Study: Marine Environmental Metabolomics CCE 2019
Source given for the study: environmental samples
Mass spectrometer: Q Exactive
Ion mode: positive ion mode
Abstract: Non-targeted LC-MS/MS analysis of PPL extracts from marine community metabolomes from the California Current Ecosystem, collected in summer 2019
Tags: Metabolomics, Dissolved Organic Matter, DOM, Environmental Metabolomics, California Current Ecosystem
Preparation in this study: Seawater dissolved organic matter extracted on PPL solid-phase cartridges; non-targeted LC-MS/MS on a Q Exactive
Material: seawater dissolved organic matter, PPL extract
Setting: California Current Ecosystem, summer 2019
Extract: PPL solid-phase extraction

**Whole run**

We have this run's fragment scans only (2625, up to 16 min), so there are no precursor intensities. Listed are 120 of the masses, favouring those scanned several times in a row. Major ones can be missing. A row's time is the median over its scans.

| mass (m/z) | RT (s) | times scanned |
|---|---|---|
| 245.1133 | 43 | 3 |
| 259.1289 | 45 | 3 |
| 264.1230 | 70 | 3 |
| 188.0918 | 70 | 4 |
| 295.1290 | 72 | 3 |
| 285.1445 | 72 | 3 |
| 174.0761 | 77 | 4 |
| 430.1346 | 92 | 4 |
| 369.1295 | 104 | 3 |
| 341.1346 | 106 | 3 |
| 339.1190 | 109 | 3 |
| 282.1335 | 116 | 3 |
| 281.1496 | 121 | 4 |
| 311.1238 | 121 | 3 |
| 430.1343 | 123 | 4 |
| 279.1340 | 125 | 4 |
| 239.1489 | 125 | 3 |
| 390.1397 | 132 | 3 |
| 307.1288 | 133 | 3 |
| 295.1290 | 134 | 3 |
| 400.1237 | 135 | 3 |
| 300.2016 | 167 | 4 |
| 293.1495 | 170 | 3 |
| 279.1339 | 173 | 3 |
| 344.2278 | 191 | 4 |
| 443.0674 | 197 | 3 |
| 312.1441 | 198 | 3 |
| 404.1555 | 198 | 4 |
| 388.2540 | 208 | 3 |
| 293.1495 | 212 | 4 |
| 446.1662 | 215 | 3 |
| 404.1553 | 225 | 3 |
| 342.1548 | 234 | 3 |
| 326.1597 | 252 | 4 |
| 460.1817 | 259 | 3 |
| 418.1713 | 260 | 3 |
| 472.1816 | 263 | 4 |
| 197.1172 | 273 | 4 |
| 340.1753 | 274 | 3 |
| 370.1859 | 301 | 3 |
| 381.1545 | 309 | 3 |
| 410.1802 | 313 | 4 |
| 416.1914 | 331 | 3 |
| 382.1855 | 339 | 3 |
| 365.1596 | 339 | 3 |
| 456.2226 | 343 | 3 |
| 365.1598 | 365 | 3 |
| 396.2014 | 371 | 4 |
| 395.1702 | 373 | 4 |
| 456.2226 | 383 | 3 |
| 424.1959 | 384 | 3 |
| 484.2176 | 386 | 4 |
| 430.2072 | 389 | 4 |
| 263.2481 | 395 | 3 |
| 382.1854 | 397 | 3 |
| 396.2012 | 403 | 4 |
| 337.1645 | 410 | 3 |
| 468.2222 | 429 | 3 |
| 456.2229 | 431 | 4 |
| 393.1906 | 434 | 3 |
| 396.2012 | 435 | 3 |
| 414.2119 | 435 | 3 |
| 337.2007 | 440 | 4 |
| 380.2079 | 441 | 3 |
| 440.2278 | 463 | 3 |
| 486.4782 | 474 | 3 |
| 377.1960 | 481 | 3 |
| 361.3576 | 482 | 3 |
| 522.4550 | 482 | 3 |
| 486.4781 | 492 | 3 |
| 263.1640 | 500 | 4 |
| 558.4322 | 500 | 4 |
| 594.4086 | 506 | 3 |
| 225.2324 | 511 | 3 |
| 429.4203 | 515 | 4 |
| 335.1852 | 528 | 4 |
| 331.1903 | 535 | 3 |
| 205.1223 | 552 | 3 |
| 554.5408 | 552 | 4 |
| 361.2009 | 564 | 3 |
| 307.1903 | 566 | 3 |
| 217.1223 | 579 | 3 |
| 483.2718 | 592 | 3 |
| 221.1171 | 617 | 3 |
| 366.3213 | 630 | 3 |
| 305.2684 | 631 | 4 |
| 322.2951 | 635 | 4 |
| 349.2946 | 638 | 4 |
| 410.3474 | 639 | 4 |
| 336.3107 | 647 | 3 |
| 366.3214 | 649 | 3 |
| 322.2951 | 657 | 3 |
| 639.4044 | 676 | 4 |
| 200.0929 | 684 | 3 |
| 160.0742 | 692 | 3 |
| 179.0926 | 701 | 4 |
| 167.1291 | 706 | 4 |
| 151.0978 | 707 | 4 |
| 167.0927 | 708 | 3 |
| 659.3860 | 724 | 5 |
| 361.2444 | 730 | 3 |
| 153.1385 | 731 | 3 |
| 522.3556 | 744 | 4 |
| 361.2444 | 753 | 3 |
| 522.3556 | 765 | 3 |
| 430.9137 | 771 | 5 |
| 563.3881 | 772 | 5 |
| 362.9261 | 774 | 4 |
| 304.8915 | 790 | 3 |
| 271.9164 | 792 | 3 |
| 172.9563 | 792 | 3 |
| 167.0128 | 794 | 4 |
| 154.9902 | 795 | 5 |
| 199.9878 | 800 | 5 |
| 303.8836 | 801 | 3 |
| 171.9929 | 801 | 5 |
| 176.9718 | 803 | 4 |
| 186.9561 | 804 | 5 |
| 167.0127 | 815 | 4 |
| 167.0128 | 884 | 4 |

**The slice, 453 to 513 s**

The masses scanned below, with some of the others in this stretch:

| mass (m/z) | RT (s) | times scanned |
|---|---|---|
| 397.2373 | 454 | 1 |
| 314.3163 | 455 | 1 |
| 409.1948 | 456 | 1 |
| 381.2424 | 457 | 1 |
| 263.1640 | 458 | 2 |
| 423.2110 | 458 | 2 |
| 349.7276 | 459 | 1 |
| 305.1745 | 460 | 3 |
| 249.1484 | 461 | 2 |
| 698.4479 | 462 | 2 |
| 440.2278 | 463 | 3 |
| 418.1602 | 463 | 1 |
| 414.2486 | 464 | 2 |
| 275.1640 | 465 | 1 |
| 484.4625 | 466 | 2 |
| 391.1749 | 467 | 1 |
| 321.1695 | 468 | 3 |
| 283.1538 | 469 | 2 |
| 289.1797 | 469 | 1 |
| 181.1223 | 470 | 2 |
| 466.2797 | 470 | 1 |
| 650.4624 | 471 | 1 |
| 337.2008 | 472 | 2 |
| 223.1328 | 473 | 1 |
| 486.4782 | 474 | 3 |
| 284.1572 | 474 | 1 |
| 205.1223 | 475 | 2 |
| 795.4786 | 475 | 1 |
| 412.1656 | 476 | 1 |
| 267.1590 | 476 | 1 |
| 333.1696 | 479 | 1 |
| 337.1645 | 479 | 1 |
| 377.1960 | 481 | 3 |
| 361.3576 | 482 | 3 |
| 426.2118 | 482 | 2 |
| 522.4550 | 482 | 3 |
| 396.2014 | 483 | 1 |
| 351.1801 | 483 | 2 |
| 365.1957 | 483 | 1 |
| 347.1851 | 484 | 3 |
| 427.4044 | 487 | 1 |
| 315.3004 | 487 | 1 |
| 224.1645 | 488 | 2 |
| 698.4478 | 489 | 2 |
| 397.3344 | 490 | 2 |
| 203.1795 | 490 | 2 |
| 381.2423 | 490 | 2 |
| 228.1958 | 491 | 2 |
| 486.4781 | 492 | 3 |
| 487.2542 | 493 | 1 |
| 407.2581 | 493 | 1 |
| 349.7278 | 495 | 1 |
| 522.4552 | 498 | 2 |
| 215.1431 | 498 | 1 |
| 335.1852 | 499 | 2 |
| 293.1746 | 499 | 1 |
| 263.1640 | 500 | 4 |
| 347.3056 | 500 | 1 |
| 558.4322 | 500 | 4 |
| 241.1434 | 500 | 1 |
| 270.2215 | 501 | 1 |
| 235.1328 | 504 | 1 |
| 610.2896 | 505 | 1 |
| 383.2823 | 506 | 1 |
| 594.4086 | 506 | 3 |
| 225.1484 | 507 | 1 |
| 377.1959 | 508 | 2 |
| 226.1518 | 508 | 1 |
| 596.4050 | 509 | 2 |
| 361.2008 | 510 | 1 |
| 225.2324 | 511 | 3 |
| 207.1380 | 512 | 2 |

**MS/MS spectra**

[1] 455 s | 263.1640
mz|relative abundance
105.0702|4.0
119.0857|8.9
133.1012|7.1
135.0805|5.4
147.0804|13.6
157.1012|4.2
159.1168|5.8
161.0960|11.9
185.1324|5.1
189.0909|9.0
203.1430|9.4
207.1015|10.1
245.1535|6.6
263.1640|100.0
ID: Ion formula C16H23O3+; adduct and structure open. (p = 1.00).
Peak formulas, by exact mass: 105.0702: C8H9+; 119.0857: C9H11+; 133.1012: C10H13+; 135.0805: C9H11O+; 147.0804: C10H11O+; 157.1012: C12H13+; 159.1168: C12H15+; 161.0960: C11H13O+; 185.1324: C14H17+ (C2H6O3 lost); 189.0909: C12H13O2+ (C4H10O lost); 203.1430: C14H19O+ (C2H4O2 lost); 207.1015: C12H15O3+ (C4H8 lost); 245.1535: C16H21O2+ (H2O lost); 263.1640: precursor

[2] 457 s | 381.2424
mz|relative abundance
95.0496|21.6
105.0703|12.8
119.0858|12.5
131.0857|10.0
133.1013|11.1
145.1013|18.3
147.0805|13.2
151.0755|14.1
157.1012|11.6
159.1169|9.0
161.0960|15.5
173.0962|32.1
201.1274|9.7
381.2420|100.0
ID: Ion formula C25H33O3+; adduct and structure open. (p = 0.96).
Peak formulas, by exact mass: 95.0496: C6H7O+; 105.0703: C8H9+; 119.0858: C9H11+; 131.0857: C10H11+; 133.1013: C10H13+; 145.1013: C11H13+; 147.0805: C10H11O+; 151.0755: C9H11O2+; 157.1012: C12H13+; 159.1169: C12H15+; 161.0960: C11H13O+; 173.0962: C12H13O+; 201.1274: C14H17O+; 381.2420: precursor

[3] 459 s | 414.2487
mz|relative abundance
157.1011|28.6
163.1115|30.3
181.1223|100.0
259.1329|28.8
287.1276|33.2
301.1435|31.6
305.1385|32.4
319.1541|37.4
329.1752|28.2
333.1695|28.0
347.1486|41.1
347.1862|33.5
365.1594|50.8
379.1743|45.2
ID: C21H36NO7+; most likely C21H32O7 as [M+NH4]+. No structure assigned. (p = 0.97).
Peak formulas, by exact mass: 157.1011: C12H13+; 163.1115: C11H15O+; 181.1223: C11H17O2+; 301.1435: C18H21O4+; 319.1541: C18H23O5+; 329.1752: C20H25O4+; 347.1862: C20H27O5+

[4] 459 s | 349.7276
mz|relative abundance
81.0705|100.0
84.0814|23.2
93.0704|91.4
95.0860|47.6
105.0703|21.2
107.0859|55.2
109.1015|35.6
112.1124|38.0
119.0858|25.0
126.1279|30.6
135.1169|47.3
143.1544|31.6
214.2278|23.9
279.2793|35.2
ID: Small ions: 143.1544 C8H19N2+, 135.1169 C10H15+, 126.1279 C8H16N+, 119.0858 C9H11+, 112.1124 C7H14N+, 109.1015 C8H13+, 107.0859 C8H11+, 105.0703 C8H9+, 95.0860 C7H11+, 93.0704 C7H9+, 84.0814 C5H10N+, 81.0705 C6H9+. Formula: undetermined. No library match.

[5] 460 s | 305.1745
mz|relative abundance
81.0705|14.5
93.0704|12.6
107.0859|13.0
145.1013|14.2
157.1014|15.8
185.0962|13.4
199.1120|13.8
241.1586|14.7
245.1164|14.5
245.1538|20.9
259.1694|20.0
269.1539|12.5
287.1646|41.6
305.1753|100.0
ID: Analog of parthenolide (C=C1C(=O)OC2C1CCC(C)=CCCC1(C)OC21); mass difference +56.0262, +C3H4O. (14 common, 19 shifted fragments) Likely C18H24O4, observed as [M+H]+. The formula is firmer than the structure.
Peak formulas, by exact mass: 81.0705: C6H9+; 93.0704: C7H9+; 107.0859: C8H11+; 145.1013: C11H13+; 157.1014: C12H13+; 185.0962: C13H13O+; 199.1120: C14H15O+; 241.1586: C17H21O+ (CH2O2 + H2O lost); 245.1538: C16H21O2+ (C2H4O2 lost); 259.1694: C17H23O2+ (CH2O2 lost); 269.1539: C18H21O2+ (2 H2O lost); 287.1646: C18H23O3+ (H2O lost); 305.1753: precursor

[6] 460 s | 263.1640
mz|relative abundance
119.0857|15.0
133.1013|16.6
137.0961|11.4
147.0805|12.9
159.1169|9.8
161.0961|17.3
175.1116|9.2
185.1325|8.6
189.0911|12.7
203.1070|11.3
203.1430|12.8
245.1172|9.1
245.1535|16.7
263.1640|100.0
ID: Ion formula C16H23O3+; adduct and structure open. (p = 1.00).
Peak formulas, by exact mass: 119.0857: C9H11+; 133.1013: C10H13+; 137.0961: C9H13O+; 147.0805: C10H11O+; 159.1169: C12H15+; 161.0961: C11H13O+; 175.1116: C12H15O+ (C4H8O2 lost); 185.1325: C14H17+ (C2H6O3 lost); 189.0911: C12H13O2+ (C4H10O lost); 203.1070: C13H15O2+ (C3H8O lost); 203.1430: C14H19O+ (C2H4O2 lost); 245.1535: C16H21O2+ (H2O lost); 263.1640: precursor

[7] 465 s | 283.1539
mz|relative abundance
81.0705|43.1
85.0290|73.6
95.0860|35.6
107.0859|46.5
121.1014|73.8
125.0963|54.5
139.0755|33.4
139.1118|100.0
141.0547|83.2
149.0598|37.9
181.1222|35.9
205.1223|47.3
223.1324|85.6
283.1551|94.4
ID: C15H23O5+; most likely C15H22O5 as [M+H]+. No structure assigned. (p = 0.93).
Peak formulas, by exact mass: 81.0705: C6H9+; 85.0290: C4H5O2+; 95.0860: C7H11+; 107.0859: C8H11+; 121.1014: C9H13+; 125.0963: C8H13O+; 139.0755: C8H11O2+; 139.1118: C9H15O+; 141.0547: C7H9O3+; 149.0598: C9H9O2+; 181.1222: C11H17O2+; 205.1223: C13H17O2+ (C2H6O3 lost); 283.1551: precursor
Chance of each structure for C15H22O5 [M+H]+: 0.04 COC(=O)C=CC(=O)C1(C)CC(OC(C)=O)CC1(C)C; 0.04 CC(=O)OC1CC(=O)C(=O)C(C)=CC(C)(C)C(C)(O)C1; 0.04 COC(=O)C=CC12OC1(C)CC(OC(C)=O)CC2(C)C; 0.03 CC(=O)OC1CC(C)(C)C2(OC(C)=CC2=O)C(C)(O)C1 (in silico); 0.03 CC(=O)OC1CCC(C)(C)C23C=CC(C)(OO2)OC13C; 0.82 none of these

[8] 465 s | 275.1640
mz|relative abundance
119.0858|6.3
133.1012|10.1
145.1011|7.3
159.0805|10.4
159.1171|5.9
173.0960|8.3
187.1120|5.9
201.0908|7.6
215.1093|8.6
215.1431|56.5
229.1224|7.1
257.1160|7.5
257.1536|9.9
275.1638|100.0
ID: Ion formula C17H23O3+; adduct and structure open. (p = 0.95).
Peak formulas, by exact mass: 119.0858: C9H11+; 133.1012: C10H13+; 145.1011: C11H13+; 159.0805: C11H11O+; 159.1171: C12H15+; 173.0960: C12H13O+; 187.1120: C13H15O+ (C4H8O2 lost); 201.0908: C13H13O2+ (C4H10O lost); 215.1431: C15H19O+ (C2H4O2 lost); 229.1224: C15H17O2+ (C2H6O lost); 257.1536: C17H21O2+ (H2O lost); 275.1638: precursor

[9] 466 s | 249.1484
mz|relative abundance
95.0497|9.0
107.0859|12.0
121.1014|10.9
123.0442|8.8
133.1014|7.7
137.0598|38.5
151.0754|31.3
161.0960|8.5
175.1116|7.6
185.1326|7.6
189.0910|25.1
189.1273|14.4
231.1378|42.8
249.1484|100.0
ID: C15H21O3+; most likely C15H20O3 as [M+H]+. No structure assigned. (p = 0.95).
Peak formulas, by exact mass: 95.0497: C6H7O+; 107.0859: C8H11+; 121.1014: C9H13+; 123.0442: C7H7O2+; 133.1014: C10H13+; 137.0598: C8H9O2+; 151.0754: C9H11O2+ (C6H10O lost); 161.0960: C11H13O+ (C4H8O2 lost); 175.1116: C12H15O+ (C3H6O2 lost); 185.1326: C14H17+ (CH2O2 + H2O lost); 189.0910: C12H13O2+ (C3H8O lost); 189.1273: C13H17O+ (C2H4O2 lost); 231.1378: C15H19O2+ (H2O lost); 249.1484: precursor

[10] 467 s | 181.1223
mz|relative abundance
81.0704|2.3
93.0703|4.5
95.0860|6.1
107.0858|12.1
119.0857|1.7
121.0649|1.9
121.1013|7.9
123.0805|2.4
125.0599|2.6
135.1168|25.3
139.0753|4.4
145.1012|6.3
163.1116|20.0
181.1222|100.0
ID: [M+H]+, C11H16O2, C12(C)CCCC(C)(C)C1=CC(=O)O2, Dihydroactinidiolide [level 2].
Peak formulas, by exact mass: 81.0704: C6H9+; 93.0703: C7H9+ (C4H8O2 lost); 95.0860: C7H11+ (C4H6O2 lost); 107.0858: C8H11+ (C3H6O2 lost); 119.0857: C9H11+ (C2H6O2 lost); 121.0649: C8H9O+ (C3H8O lost); 121.1013: C9H13+ (C2H4O2 lost); 123.0805: C8H11O+ (C3H6O lost); 125.0599: C7H9O2+ (C4H8 lost); 135.1168: C10H15+ (CH2O2 lost); 139.0753: C8H11O2+ (C3H6 lost); 145.1012: C11H13+ (2 H2O lost); 163.1116: C11H15O+ (H2O lost); 181.1222: precursor

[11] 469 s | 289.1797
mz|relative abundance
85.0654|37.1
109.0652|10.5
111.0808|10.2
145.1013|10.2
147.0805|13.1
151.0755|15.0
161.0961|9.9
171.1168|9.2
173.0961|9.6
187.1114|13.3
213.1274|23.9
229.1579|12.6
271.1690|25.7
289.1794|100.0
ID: Ion formula C18H25O3+; adduct and structure open. (p = 1.00).
Peak formulas, by exact mass: 85.0654: C5H9O+; 109.0652: C7H9O+; 111.0808: C7H11O+; 145.1013: C11H13+; 147.0805: C10H11O+; 151.0755: C9H11O2+; 161.0961: C11H13O+; 171.1168: C13H15+; 173.0961: C12H13O+; 187.1114: C13H15O+; 213.1274: C15H17O+ (C3H8O2 lost); 289.1794: precursor

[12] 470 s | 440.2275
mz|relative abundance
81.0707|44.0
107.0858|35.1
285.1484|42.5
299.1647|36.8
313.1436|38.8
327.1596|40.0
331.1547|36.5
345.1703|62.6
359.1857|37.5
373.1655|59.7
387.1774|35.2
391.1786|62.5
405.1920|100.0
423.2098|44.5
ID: C22H34NO8+; most likely C22H30O8 as [M+NH4]+. No structure assigned. (p = 0.93).
Peak formulas, by exact mass: 81.0707: C6H9+; 107.0858: C8H11+; 299.1647: C19H23O3+; 313.1436: C19H21O4+; 327.1596: C20H23O4+; 331.1547: C19H23O5+; 345.1703: C20H25O5+; 359.1857: C21H27O5+; 373.1655: C21H25O6+; 405.1920: C22H29O7+ (H2O + NH3 lost)

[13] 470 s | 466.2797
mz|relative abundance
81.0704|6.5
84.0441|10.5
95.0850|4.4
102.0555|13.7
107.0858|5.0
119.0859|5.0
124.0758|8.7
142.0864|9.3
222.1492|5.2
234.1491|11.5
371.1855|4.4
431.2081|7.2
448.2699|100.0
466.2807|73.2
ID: Ion formula C25H40NO7+; adduct and structure open. (p = 1.00).
Peak formulas, by exact mass: 81.0704: C6H9+; 84.0441: C4H6NO+; 95.0850: C7H11+; 102.0555: C4H8NO2+; 107.0858: C8H11+; 119.0859: C9H11+; 124.0758: C7H10NO+; 142.0864: C7H12NO2+; 222.1492: C13H20NO2+; 234.1491: C14H20NO2+; 371.1855: C22H27O5+; 448.2699: C25H38NO6+ (H2O lost); 466.2807: precursor

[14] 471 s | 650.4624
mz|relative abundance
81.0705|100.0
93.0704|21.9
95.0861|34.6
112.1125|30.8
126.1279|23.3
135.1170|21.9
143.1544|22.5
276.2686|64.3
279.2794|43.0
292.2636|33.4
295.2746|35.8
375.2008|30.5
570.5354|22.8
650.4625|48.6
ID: Small ions: 143.1544 C8H19N2+, 135.1170 C10H15+, 126.1279 C8H16N+, 112.1125 C7H14N+, 95.0861 C7H11+, 93.0704 C7H9+, 81.0705 C6H9+. Formula: undetermined. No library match.

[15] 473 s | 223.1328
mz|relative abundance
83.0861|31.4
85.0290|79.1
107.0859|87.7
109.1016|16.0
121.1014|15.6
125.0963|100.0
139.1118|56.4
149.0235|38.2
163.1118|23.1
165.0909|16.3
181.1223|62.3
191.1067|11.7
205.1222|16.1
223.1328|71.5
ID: Ion formula C13H19O3+; adduct and structure open. (p = 1.00).
Peak formulas, by exact mass: 83.0861: C6H11+; 85.0290: C4H5O2+; 107.0859: C8H11+; 109.1016: C8H13+; 121.1014: C9H13+; 125.0963: C8H13O+ (C5H6O2 lost); 139.1118: C9H15O+ (C4H4O2 lost); 163.1118: C11H15O+ (C2H4O2 lost); 165.0909: C10H13O2+ (C3H6O lost); 181.1223: C11H17O2+ (C2H2O lost); 191.1067: C12H15O2+ (CH4O lost); 205.1222: C13H17O2+ (H2O lost); 223.1328: precursor

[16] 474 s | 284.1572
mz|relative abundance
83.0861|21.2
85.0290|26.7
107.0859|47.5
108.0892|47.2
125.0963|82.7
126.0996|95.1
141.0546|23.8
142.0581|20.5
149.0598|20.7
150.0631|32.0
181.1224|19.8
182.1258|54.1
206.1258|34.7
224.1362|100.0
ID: Ion formula C15H23O5+; adduct and structure open. The selected precursor is its M+1 isotope peak.

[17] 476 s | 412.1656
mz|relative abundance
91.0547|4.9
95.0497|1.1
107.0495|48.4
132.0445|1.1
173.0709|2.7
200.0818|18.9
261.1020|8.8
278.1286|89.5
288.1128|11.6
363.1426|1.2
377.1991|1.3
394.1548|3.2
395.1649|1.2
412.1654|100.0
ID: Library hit: Coelenteramide; C25H21N3O3; [M+H]+; O=C(Cc1ccc(O)cc1)Nc1ncc(-c2ccc(O)cc2)nc1Cc1ccccc1.
Peak formulas, by exact mass: 91.0547: C7H7+ benzyl/tropylium; 107.0495: C7H7O+ hydroxybenzyl; 200.0818: C11H10N3O+; 412.1654: precursor

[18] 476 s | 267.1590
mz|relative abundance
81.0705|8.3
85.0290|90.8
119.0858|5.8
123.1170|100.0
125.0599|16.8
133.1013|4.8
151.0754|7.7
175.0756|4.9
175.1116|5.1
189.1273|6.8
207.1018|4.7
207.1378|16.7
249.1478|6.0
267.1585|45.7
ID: Ion formula C15H23O4+; adduct and structure open. (p = 1.00).
Peak formulas, by exact mass: 81.0705: C6H9+; 85.0290: C4H5O2+; 119.0858: C9H11+; 123.1170: C9H15+; 125.0599: C7H9O2+; 133.1013: C10H13+; 151.0754: C9H11O2+; 175.1116: C12H15O+ (C3H8O3 lost); 189.1273: C13H17O+ (C2H6O3 lost); 207.1018: C12H15O3+ (C3H8O lost); 207.1378: C13H19O2+ (C2H4O2 lost); 267.1585: precursor

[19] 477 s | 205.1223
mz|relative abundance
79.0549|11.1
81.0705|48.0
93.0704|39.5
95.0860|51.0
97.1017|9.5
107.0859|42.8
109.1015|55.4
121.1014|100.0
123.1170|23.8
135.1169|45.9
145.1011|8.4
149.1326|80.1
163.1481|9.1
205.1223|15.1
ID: Ion formula C13H17O2+; adduct and structure open. (p = 0.99).
Peak formulas, by exact mass: 79.0549: C6H7+; 81.0705: C6H9+; 93.0704: C7H9+; 95.0860: C7H11+; 97.1017: C7H13+; 107.0859: C8H11+ (C5H6O2 lost); 109.1015: C8H13+ (C5H4O2 lost); 121.1014: C9H13+ (C4H4O2 lost); 123.1170: C9H15+ (C4H2O2 lost); 135.1169: C10H15+ (C3H2O2 lost); 145.1011: C11H13+ (C2H4O2 lost); 149.1326: C11H17+ (C2O2 lost); 205.1223: precursor

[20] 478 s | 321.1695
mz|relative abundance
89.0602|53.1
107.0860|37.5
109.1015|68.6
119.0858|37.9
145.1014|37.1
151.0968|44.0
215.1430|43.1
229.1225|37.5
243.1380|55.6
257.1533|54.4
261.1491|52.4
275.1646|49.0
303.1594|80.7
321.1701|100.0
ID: C18H25O5+; most likely C18H24O5 as [M+H]+. No structure assigned. (p = 0.85).
Peak formulas, by exact mass: 107.0860: C8H11+; 109.1015: C8H13+; 119.0858: C9H11+; 145.1014: C11H13+; 151.0968: C6H15O4+; 215.1430: C15H19O+; 229.1225: C15H17O2+ (C3H8O3 lost); 243.1380: C16H19O2+ (C2H6O3 lost); 261.1491: C16H21O3+ (C2H4O2 lost); 275.1646: C17H23O3+ (CH2O2 lost); 303.1594: C18H23O4+ (H2O lost); 321.1701: precursor

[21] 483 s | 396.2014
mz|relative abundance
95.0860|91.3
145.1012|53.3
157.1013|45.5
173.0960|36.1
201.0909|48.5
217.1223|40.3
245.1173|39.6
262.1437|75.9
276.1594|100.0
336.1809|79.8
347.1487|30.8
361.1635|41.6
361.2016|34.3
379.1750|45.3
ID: Ion formula C20H30NO7+; adduct and structure open. (p = 1.00). Class: Carboxylic acids and derivatives.
Peak formulas, by exact mass: 95.0860: C7H11+; 145.1012: C11H13+; 157.1013: C12H13+; 173.0960: C12H13O+; 201.0909: C13H13O2+; 217.1223: C14H17O2+; 245.1173: C15H17O3+; 262.1437: C15H20NO3+; 276.1594: C16H22NO3+; 336.1809: C18H26NO5+ (C2H4O2 lost)

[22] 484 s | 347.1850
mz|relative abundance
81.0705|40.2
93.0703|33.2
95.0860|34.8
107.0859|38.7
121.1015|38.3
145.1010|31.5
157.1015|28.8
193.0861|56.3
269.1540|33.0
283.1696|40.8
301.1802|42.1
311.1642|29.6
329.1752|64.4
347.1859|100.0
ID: Ion formula C20H27O5+; adduct and structure open. (p = 0.99).
Peak formulas, by exact mass: 81.0705: C6H9+; 93.0703: C7H9+; 95.0860: C7H11+; 107.0859: C8H11+; 121.1015: C9H13+; 145.1010: C11H13+; 157.1015: C12H13+; 193.0861: C11H13O3+; 269.1540: C18H21O2+ (C2H6O3 lost); 283.1696: C19H23O2+ (CH2O2 + H2O lost); 301.1802: C19H25O3+ (CH2O2 lost); 311.1642: C20H23O3+ (2 H2O lost); 329.1752: C20H25O4+ (H2O lost); 347.1859: precursor

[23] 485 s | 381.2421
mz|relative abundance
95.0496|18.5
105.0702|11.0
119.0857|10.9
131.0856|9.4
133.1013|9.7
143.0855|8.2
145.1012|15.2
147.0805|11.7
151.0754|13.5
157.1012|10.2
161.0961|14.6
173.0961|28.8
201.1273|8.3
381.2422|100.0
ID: Ion formula C25H33O3+; adduct and structure open. (p = 0.96).
Peak formulas, by exact mass: 95.0496: C6H7O+; 105.0702: C8H9+; 119.0857: C9H11+; 131.0856: C10H11+; 133.1013: C10H13+; 143.0855: C11H11+; 145.1012: C11H13+; 147.0805: C10H11O+; 151.0754: C9H11O2+; 157.1012: C12H13+; 161.0961: C11H13O+; 173.0961: C12H13O+; 201.1273: C14H17O+; 381.2422: precursor

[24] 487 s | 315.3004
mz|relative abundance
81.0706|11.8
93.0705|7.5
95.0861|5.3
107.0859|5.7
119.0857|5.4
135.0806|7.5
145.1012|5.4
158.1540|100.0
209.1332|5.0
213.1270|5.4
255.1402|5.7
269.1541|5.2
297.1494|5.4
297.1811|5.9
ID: The ion at 158.1540 would be the monomer if this is a proton-bound dimer. Small ions: 158.1540 C9H20NO+, 107.0859 C8H11+, 95.0861 C7H11+, 93.0705 C7H9+, 81.0706 C6H9+. Ranked ion formulas (unconfirmed): C18H39N2O2+, score 0.45. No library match.

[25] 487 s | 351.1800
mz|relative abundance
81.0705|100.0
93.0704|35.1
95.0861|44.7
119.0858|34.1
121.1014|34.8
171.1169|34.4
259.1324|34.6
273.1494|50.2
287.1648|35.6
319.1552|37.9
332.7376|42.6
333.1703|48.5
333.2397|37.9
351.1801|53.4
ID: Ion formula C19H27O6+; adduct and structure open. (p = 0.99).
Peak formulas, by exact mass: 81.0705: C6H9+; 93.0704: C7H9+; 95.0861: C7H11+; 119.0858: C9H11+; 121.1014: C9H13+; 171.1169: C13H15+; 273.1494: C17H21O3+ (C2H6O3 lost); 287.1648: C18H23O3+ (CH2O2 + H2O lost); 319.1552: C18H23O5+ (CH4O lost); 333.1703: C19H25O5+ (H2O lost); 351.1801: precursor

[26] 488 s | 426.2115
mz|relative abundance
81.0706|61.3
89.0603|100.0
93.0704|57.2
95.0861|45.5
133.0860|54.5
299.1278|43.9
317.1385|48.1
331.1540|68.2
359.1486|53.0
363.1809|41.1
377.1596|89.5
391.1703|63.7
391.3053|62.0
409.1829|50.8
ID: Ion formula C21H32NO8+; adduct and structure open. (p = 0.99).
Peak formulas, by exact mass: 81.0706: C6H9+; 89.0603: C4H9O2+; 93.0704: C7H9+; 95.0861: C7H11+; 133.0860: C6H13O3+; 299.1278: C18H19O4+; 317.1385: C18H21O5+; 363.1809: C20H27O6+ (CH5NO2 lost); 377.1596: C20H25O7+

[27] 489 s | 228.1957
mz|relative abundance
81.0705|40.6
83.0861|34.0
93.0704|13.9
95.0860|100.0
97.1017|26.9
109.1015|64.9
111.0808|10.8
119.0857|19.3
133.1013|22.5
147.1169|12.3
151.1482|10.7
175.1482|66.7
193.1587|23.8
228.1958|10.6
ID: Ion formula C13H26NO2+; adduct and structure open. (p = 1.00).
Peak formulas, by exact mass: 81.0705: C6H9+; 83.0861: C6H11+; 93.0704: C7H9+; 95.0860: C7H11+; 97.1017: C7H13+; 109.1015: C8H13+; 111.0808: C7H11O+; 119.0857: C9H11+; 133.1013: C10H13+; 147.1169: C11H15+; 151.1482: C11H19+ (C2H7NO2 lost); 175.1482: C13H19+ (2 H2O + NH3 lost); 193.1587: C13H21O+ (H2O + NH3 lost); 228.1958: precursor

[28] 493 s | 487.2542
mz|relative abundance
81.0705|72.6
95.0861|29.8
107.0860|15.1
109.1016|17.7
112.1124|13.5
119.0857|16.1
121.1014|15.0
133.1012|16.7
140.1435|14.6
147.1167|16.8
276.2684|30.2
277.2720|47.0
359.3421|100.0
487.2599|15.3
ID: Small ions: 140.1435 C9H18N+, 133.1012 C10H13+, 121.1014 C9H13+, 119.0857 C9H11+, 112.1124 C7H14N+, 109.1016 C8H13+, 107.0860 C8H11+, 95.0861 C7H11+, 81.0705 C6H9+. Formula: undetermined. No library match.

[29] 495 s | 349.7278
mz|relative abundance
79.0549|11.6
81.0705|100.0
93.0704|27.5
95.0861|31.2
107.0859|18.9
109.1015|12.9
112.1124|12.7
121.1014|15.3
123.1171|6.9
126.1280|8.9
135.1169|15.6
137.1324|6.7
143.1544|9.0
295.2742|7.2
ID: Small ions: 143.1544 C8H19N2+, 137.1324 C10H17+, 135.1169 C10H15+, 126.1280 C8H16N+, 123.1171 C9H15+, 121.1014 C9H13+, 112.1124 C7H14N+, 109.1015 C8H13+, 107.0859 C8H11+, 95.0861 C7H11+, 93.0704 C7H9+, 81.0705 C6H9+, 79.0549 C6H7+. Formula: undetermined. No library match.

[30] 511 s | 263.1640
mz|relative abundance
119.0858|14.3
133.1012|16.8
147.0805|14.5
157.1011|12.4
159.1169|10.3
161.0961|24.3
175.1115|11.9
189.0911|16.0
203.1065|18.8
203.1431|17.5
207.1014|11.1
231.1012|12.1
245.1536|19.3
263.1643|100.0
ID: Ion formula C16H23O3+; adduct and structure open. (p = 1.00).
Peak formulas, by exact mass: 119.0858: C9H11+; 133.1012: C10H13+; 147.0805: C10H11O+; 157.1011: C12H13+; 159.1169: C12H15+; 161.0961: C11H13O+; 175.1115: C12H15O+ (C4H8O2 lost); 189.0911: C12H13O2+ (C4H10O lost); 203.1065: C13H15O2+ (C3H8O lost); 203.1431: C14H19O+ (C2H4O2 lost); 207.1014: C12H15O3+ (C4H8 lost); 245.1536: C16H21O2+ (H2O lost); 263.1643: precursor

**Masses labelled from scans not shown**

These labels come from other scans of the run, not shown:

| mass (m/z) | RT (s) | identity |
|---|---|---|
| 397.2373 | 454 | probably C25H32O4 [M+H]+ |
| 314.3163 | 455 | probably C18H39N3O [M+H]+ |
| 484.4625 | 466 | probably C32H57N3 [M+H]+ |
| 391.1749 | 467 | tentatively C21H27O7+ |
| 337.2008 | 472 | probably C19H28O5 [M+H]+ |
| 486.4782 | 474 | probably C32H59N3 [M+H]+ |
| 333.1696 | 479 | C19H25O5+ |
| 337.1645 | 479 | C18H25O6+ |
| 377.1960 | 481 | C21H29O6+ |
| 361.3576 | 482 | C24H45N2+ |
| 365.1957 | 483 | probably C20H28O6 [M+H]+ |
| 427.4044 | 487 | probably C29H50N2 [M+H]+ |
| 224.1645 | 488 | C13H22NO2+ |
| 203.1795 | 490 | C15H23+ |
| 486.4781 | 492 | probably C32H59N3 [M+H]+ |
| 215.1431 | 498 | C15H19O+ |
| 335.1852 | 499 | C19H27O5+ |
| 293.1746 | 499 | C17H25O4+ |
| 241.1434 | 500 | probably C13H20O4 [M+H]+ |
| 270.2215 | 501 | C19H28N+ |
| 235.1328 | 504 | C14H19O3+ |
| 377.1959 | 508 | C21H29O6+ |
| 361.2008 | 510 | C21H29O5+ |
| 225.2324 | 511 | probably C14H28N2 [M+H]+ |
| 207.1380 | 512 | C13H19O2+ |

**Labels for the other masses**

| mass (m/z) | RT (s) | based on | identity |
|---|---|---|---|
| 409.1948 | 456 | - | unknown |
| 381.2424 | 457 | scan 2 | C25H33O3+ |
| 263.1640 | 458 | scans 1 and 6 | C16H23O3+ |
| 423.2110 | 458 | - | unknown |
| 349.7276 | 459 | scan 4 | unknown |
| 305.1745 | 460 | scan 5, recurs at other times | probably C18H24O4 [M+H]+ (perhaps background, or a peak's tail) |
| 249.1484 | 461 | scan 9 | probably C15H20O3 [M+H]+ |
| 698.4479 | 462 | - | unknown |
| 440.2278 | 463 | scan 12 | probably C22H30O8 [M+NH4]+ |
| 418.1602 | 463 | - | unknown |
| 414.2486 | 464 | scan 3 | probably C21H32O7 [M+NH4]+ |
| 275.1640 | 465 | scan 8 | C17H23O3+ |
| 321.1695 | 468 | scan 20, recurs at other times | probably C18H24O5 [M+H]+ (perhaps background, or a peak's tail) |
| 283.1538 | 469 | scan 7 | probably C15H22O5 [M+H]+ |
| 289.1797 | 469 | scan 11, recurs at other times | C18H25O3+ (perhaps background, or a peak's tail) |
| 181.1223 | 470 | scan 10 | putatively Dihydroactinidiolide, C11H16O2 [M+H]+ |
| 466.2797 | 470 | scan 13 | C25H40NO7+ |
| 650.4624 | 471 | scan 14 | unknown |
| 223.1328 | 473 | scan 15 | C13H19O3+ |
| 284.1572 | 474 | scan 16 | perhaps an isotope peak of C15H23O5+ |
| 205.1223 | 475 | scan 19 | C13H17O2+ |
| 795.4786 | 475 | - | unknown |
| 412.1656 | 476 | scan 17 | putatively Coelenteramide, C25H21N3O3 [M+H]+ |
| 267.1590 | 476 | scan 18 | C15H23O4+ |
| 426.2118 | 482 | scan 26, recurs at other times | C21H32NO8+ (perhaps background, or a peak's tail) |
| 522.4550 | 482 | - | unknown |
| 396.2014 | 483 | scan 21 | C20H30NO7+ |
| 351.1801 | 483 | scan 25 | C19H27O6+ |
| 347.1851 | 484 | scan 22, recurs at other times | C20H27O5+ (perhaps background, or a peak's tail) |
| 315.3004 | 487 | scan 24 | unknown |
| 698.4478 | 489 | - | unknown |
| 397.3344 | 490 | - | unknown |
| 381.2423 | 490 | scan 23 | C25H33O3+ |
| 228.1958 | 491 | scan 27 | C13H26NO2+ |
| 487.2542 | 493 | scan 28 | unknown |
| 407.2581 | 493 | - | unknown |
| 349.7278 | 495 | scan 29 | unknown |
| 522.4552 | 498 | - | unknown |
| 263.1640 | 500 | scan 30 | C16H23O3+ |
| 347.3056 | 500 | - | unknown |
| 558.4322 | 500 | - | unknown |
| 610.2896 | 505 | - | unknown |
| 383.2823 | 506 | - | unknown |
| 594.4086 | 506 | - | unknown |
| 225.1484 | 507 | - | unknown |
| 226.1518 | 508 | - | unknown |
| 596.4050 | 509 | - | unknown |